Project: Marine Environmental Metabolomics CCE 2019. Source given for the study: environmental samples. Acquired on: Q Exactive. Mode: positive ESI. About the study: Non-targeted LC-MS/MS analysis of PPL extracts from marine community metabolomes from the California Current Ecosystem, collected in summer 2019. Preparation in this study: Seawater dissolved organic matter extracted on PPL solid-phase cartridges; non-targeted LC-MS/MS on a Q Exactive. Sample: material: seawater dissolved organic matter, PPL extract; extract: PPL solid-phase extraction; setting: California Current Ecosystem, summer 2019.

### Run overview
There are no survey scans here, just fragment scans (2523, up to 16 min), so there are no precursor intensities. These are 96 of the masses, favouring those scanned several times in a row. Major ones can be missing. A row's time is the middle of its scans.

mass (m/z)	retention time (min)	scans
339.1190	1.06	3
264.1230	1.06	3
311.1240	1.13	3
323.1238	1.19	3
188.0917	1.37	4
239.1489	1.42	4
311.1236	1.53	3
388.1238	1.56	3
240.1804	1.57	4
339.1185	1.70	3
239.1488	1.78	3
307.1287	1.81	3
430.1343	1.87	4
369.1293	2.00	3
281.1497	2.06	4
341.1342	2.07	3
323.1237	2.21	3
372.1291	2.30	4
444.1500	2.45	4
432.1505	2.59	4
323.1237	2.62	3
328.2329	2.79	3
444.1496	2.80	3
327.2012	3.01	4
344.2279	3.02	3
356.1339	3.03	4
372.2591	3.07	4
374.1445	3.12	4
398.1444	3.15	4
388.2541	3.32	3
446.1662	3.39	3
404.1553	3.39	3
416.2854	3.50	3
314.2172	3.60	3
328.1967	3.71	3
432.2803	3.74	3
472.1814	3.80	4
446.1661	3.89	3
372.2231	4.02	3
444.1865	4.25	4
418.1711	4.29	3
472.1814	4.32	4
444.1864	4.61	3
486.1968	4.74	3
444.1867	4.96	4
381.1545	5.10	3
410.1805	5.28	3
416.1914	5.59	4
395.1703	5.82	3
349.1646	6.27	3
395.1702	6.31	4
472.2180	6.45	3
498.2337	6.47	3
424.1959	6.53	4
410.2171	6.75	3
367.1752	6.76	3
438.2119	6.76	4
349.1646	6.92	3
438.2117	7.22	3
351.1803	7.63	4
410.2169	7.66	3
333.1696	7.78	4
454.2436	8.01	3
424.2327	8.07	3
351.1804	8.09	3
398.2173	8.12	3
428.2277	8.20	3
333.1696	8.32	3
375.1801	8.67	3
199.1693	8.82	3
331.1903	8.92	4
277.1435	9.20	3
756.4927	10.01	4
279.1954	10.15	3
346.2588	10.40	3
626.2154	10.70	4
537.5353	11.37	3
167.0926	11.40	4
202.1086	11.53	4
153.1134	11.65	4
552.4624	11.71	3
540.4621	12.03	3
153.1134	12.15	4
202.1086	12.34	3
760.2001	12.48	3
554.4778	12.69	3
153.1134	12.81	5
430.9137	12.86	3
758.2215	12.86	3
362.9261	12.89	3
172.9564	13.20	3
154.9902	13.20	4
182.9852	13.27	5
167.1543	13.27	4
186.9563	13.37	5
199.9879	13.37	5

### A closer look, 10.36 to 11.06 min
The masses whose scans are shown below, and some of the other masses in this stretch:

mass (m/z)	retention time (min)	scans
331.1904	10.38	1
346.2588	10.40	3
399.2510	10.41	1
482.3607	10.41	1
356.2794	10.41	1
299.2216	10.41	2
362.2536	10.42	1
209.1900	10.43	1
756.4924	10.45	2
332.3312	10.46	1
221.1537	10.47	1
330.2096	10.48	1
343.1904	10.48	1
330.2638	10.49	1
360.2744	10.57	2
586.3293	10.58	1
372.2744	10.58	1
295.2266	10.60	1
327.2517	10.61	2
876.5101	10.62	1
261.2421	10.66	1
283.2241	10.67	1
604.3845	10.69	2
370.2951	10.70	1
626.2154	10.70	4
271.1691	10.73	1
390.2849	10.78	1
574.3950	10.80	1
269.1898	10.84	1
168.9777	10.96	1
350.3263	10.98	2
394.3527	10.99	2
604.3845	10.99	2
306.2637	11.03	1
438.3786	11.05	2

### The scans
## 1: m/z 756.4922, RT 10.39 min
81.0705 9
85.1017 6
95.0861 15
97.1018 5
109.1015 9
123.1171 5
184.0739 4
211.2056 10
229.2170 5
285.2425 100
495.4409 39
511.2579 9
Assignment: Lipid: SQDG 14:0_14:0 (C37H70O12S, [M+NH4]+).
Annotated peaks:
81.0705: C6H9+
85.1017: C6H13+
95.0861: C7H11+
97.1018: C7H13+
109.1015: C8H13+
123.1171: C9H15+
211.2056: C14H27O+
229.2170: C14H29O2+
285.2425: C17H33O3+
511.2579: C23H43O10S+

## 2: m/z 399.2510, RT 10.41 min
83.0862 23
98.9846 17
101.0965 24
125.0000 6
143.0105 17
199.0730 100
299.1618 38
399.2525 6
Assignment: [M+H]+ of C18H39O7P: Tri(butoxyethyl)phosphate, CCCCOCCOP(=O)(OCCOCCCC)OCCOCCCC. Class: Organic phosphoric acids and derivatives.
Possible structures for C18H39O7P [M+H]+ (probability):
Tri(butoxyethyl)phosphate, CCCCOCCOP(=O)(OCCOCCCC)OCCOCCCC 90%
other 10%
Annotated peaks:
83.0862: C6H11+
98.9846: H4O4P+
101.0965: C6H13O+ from *CCOCCCC
125.0000: C2H6O4P+
143.0105: C2H8O5P+
199.0730: C6H16O5P+
399.2525: precursor

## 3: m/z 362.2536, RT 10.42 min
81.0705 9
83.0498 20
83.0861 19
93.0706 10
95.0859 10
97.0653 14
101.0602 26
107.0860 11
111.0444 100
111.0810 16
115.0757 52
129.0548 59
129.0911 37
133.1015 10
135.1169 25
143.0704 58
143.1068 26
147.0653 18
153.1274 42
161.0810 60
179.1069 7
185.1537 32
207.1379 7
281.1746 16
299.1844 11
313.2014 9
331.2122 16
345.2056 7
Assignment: C18H36NO6+; most likely C18H32O6 as [M+NH4]+. No structure assigned. Class: Fatty Acyls.
Annotated peaks:
81.0705: C6H9+
83.0498: C5H7O+
83.0861: C6H11+
93.0706: C7H9+
95.0859: C7H11+
97.0653: C6H9O+
101.0602: C5H9O2+
107.0860: C8H11+
111.0444: C6H7O2+
111.0810: C7H11O+
115.0757: C6H11O2+
129.0548: C6H9O3+
129.0911: C7H13O2+
133.1015: C10H13+
135.1169: C10H15+
143.0704: C7H11O3+
143.1068: C8H15O2+
147.0653: C6H11O4+
153.1274: C10H17O+
161.0810: C7H13O4+
179.1069: C11H15O2+
185.1537: C11H21O2+
313.2014: C17H29O5+
331.2122: C17H31O6+ loss of CH5N

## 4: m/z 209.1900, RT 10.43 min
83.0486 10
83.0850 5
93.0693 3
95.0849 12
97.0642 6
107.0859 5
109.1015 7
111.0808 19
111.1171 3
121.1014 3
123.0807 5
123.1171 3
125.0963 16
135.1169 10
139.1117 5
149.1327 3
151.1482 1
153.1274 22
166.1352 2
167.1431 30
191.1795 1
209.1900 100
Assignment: The ion is C14H25O+.
Annotated peaks:
83.0486: C5H7O+
83.0850: C6H11+
93.0693: C7H9+
95.0849: C7H11+
97.0642: C6H9O+
107.0859: C8H11+
109.1015: C8H13+
111.0808: C7H11O+ loss of C7H14
111.1171: C8H15+ loss of C6H10O
121.1014: C9H13+ loss of C5H12O
123.0807: C8H11O+ loss of C6H14
123.1171: C9H15+ loss of C5H10O
125.0963: C8H13O+ loss of C6H12
135.1169: C10H15+ loss of C4H10O
139.1117: C9H15O+ loss of C5H10
149.1327: C11H17+ loss of C3H8O
151.1482: C11H19+ loss of C3H6O
153.1274: C10H17O+ loss of C4H8
167.1431: C11H19O+ loss of C3H6
191.1795: C14H23+ loss of H2O
209.1900: precursor

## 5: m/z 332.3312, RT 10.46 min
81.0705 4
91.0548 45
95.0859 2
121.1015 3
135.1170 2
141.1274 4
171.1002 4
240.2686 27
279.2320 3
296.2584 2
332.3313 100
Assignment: Benzyl-dimethyl-tetradecylammonium, CCCCCCCCCCCCCC[N+](C)(C)Cc1ccccc1 or a close isomer (C23H42N, [M]+).
Annotated peaks:
81.0705: C6H9+
91.0548: C7H7+
95.0859: C7H11+
121.1015: C9H13+
135.1170: C10H15+
240.2686: C16H34N+ loss of C7H8
332.3313: precursor

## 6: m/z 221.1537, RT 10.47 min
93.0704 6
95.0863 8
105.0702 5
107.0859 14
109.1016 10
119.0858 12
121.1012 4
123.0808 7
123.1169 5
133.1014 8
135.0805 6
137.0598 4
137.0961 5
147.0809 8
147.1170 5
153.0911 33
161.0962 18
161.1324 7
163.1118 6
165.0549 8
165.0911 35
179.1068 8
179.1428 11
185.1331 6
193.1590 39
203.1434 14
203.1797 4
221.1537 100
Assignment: The ion is C14H21O2+.
Annotated peaks:
93.0704: C7H9+
95.0863: C7H11+
105.0702: C8H9+
107.0859: C8H11+
109.1016: C8H13+
119.0858: C9H11+
121.1012: C9H13+
123.0808: C8H11O+ loss of C6H10O
123.1169: C9H15+ loss of C5H6O2
133.1014: C10H13+ loss of C4H8O2
135.0805: C9H11O+ loss of C5H10O
137.0598: C8H9O2+ loss of C6H12
137.0961: C9H13O+ loss of C5H8O
147.0809: C10H11O+ loss of C4H10O
147.1170: C11H15+ loss of C3H6O2
153.0911: C9H13O2+ loss of C5H8
161.0962: C11H13O+ loss of C3H8O
161.1324: C12H17+ loss of C2H4O2
163.1118: C11H15O+ loss of C3H6O
165.0911: C10H13O2+ loss of C4H8
179.1068: C11H15O2+ loss of C3H6
179.1428: C12H19O+ loss of C2H2O
185.1331: C14H17+ loss of 2 H2O
193.1590: C13H21O+ loss of CO
203.1434: C14H19O+ loss of H2O
221.1537: precursor

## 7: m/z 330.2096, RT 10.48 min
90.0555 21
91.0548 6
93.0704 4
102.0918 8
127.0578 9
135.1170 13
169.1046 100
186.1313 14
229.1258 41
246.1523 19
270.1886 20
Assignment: C17H32NO3S+; most likely C17H31NO3S as [M+H]+. No structure assigned.
Annotated peaks:
90.0555: C3H8NO2+
91.0548: C7H7+
93.0704: C7H9+
102.0918: C5H12NO+
127.0578: C7H11S+
135.1170: C10H15+
169.1046: C10H17S+
186.1313: C10H20NS+
229.1258: C12H21O2S+
246.1523: C12H24NO2S+ loss of C5H8O
270.1886: C15H28NOS+ loss of C2H4O2

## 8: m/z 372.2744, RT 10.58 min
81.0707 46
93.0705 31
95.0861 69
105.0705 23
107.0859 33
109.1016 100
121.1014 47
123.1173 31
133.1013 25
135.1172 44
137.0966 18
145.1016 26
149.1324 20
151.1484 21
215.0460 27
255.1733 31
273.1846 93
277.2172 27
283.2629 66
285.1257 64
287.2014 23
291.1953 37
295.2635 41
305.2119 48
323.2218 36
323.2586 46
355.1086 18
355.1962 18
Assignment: C20H38NO5+; most likely C20H34O5 as [M+NH4]+. No structure assigned.
Annotated peaks:
81.0707: C6H9+
93.0705: C7H9+
95.0861: C7H11+
105.0705: C8H9+
107.0859: C8H11+
109.1016: C8H13+
121.1014: C9H13+
123.1173: C9H15+
133.1013: C10H13+
135.1172: C10H15+
137.0966: C9H13O+
145.1016: C11H13+
149.1324: C11H17+
151.1484: C11H19+
277.2172: C18H29O2+
287.2014: C19H27O2+
295.2635: C19H35O2+ loss of CH3NO3
305.2119: C19H29O3+

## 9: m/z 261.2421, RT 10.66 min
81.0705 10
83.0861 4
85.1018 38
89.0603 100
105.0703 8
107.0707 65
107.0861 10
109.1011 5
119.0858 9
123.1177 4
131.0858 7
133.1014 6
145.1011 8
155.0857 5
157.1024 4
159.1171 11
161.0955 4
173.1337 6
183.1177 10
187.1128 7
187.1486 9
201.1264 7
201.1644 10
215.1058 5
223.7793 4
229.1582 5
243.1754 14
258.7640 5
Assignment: [M+H]+ of C15H32O3; a weak lead is 2-(2-undecoxyethoxy)ethanol, CCCCCCCCCCCOCCOCCO or something close to it.
Possible structures for C15H32O3 [M+H]+ (probability):
2-(2-undecoxyethoxy)ethanol, CCCCCCCCCCCOCCOCCO 24%
other 76%
Annotated peaks:
81.0705: C6H9+
83.0861: C6H11+
85.1018: C6H13+
107.0707: C4H11O3+
107.0861: C8H11+
109.1011: C8H13+
123.1177: C9H15+

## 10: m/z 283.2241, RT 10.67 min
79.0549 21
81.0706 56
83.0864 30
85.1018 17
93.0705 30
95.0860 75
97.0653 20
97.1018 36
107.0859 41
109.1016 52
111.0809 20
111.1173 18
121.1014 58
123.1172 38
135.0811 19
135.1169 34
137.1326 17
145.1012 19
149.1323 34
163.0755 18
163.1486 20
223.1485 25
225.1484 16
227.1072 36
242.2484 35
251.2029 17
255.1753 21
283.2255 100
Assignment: Comes out with scan 9, and together they fit one molecule, C15H32O3, as [M+H]+ there and [M+Na]+ here. The ion is then C15H32NaO3+.
Annotated peaks:
79.0549: C6H7+
81.0706: C6H9+
83.0864: C6H11+
85.1018: C6H13+
93.0705: C7H9+
95.0860: C7H11+
97.0653: C6H9O+
97.1018: C7H13+
107.0859: C8H11+
109.1016: C8H13+
111.0809: C7H11O+
111.1173: C8H15+
121.1014: C9H13+
123.1172: C9H15+
135.1169: C10H15+
137.1326: C10H17+
149.1323: C11H17+
163.1486: C12H19+
283.2255: precursor

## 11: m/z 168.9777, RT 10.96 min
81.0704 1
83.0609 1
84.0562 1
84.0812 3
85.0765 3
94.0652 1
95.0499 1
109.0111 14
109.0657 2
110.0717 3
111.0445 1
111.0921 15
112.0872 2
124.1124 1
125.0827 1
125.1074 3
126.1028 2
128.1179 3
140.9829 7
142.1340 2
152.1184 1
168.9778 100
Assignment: Precursor loses CO to 140.9829.

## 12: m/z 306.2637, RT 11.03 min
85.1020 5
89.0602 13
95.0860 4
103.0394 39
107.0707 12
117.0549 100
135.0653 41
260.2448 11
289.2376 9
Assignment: C16H36NO4+; most likely C16H32O4 as [M+NH4]+. No structure assigned.
Annotated peaks:
85.1020: C6H13+
95.0860: C7H11+
103.0394: C4H7O3+
107.0707: C4H11O3+
117.0549: C5H9O3+
135.0653: C5H11O4+
289.2376: C16H33O4+ loss of NH3

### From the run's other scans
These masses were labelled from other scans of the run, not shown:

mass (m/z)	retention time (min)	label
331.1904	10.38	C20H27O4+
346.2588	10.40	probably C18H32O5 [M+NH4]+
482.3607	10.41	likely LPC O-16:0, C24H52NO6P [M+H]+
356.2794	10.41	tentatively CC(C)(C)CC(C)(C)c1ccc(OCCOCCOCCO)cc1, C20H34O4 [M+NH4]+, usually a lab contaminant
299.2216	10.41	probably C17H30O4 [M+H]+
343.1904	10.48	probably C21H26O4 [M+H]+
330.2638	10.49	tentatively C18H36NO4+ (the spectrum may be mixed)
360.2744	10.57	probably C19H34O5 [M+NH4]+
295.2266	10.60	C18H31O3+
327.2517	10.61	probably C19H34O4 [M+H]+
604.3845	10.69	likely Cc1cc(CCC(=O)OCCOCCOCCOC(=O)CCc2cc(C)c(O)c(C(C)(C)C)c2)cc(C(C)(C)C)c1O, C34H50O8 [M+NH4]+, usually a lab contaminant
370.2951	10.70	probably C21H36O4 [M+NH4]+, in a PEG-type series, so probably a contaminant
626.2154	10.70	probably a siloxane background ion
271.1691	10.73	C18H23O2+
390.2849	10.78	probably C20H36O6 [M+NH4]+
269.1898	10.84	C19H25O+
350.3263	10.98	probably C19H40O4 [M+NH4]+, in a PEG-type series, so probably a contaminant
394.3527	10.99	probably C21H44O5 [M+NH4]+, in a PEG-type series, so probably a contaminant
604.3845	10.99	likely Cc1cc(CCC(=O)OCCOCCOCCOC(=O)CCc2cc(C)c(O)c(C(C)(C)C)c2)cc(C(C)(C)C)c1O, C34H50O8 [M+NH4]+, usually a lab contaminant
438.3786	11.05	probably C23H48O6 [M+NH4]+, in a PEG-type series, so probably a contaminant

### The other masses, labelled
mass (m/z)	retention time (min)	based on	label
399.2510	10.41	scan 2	Tri(butoxyethyl)phosphate, C18H39O7P [M+H]+, usually a lab contaminant
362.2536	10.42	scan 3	probably C18H32O6 [M+NH4]+
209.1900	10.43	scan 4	C14H25O+
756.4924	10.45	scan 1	SQDG 14:0_14:0, C37H70O12S [M+NH4]+
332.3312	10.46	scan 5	Benzyl-dimethyl-tetradecylammonium or an isomer, C23H42N [M]+, usually a lab contaminant
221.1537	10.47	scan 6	C14H21O2+
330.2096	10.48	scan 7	probably C17H31NO3S [M+H]+
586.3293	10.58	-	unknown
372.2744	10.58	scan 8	probably C20H34O5 [M+NH4]+
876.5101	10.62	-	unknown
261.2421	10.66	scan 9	tentatively 2-(2-undecoxyethoxy)ethanol or an isomer, C15H32O3 [M+H]+, usually a lab contaminant
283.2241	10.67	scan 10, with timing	probably [M+Na]+ of the molecule that gives 261.2421 (tentatively 2-(2-undecoxyethoxy)ethanol or an isomer), usually a lab contaminant
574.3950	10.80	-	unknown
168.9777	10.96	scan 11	unknown
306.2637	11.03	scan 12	probably C16H32O4 [M+NH4]+

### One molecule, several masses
- At 10.66 min, 2 masses probably come from one molecule, tentatively 2-(2-undecoxyethoxy)ethanol or an isomer (C15H32O3), usually a lab contaminant: 261.2421 [M+H]+ and 283.2241 [M+Na]+.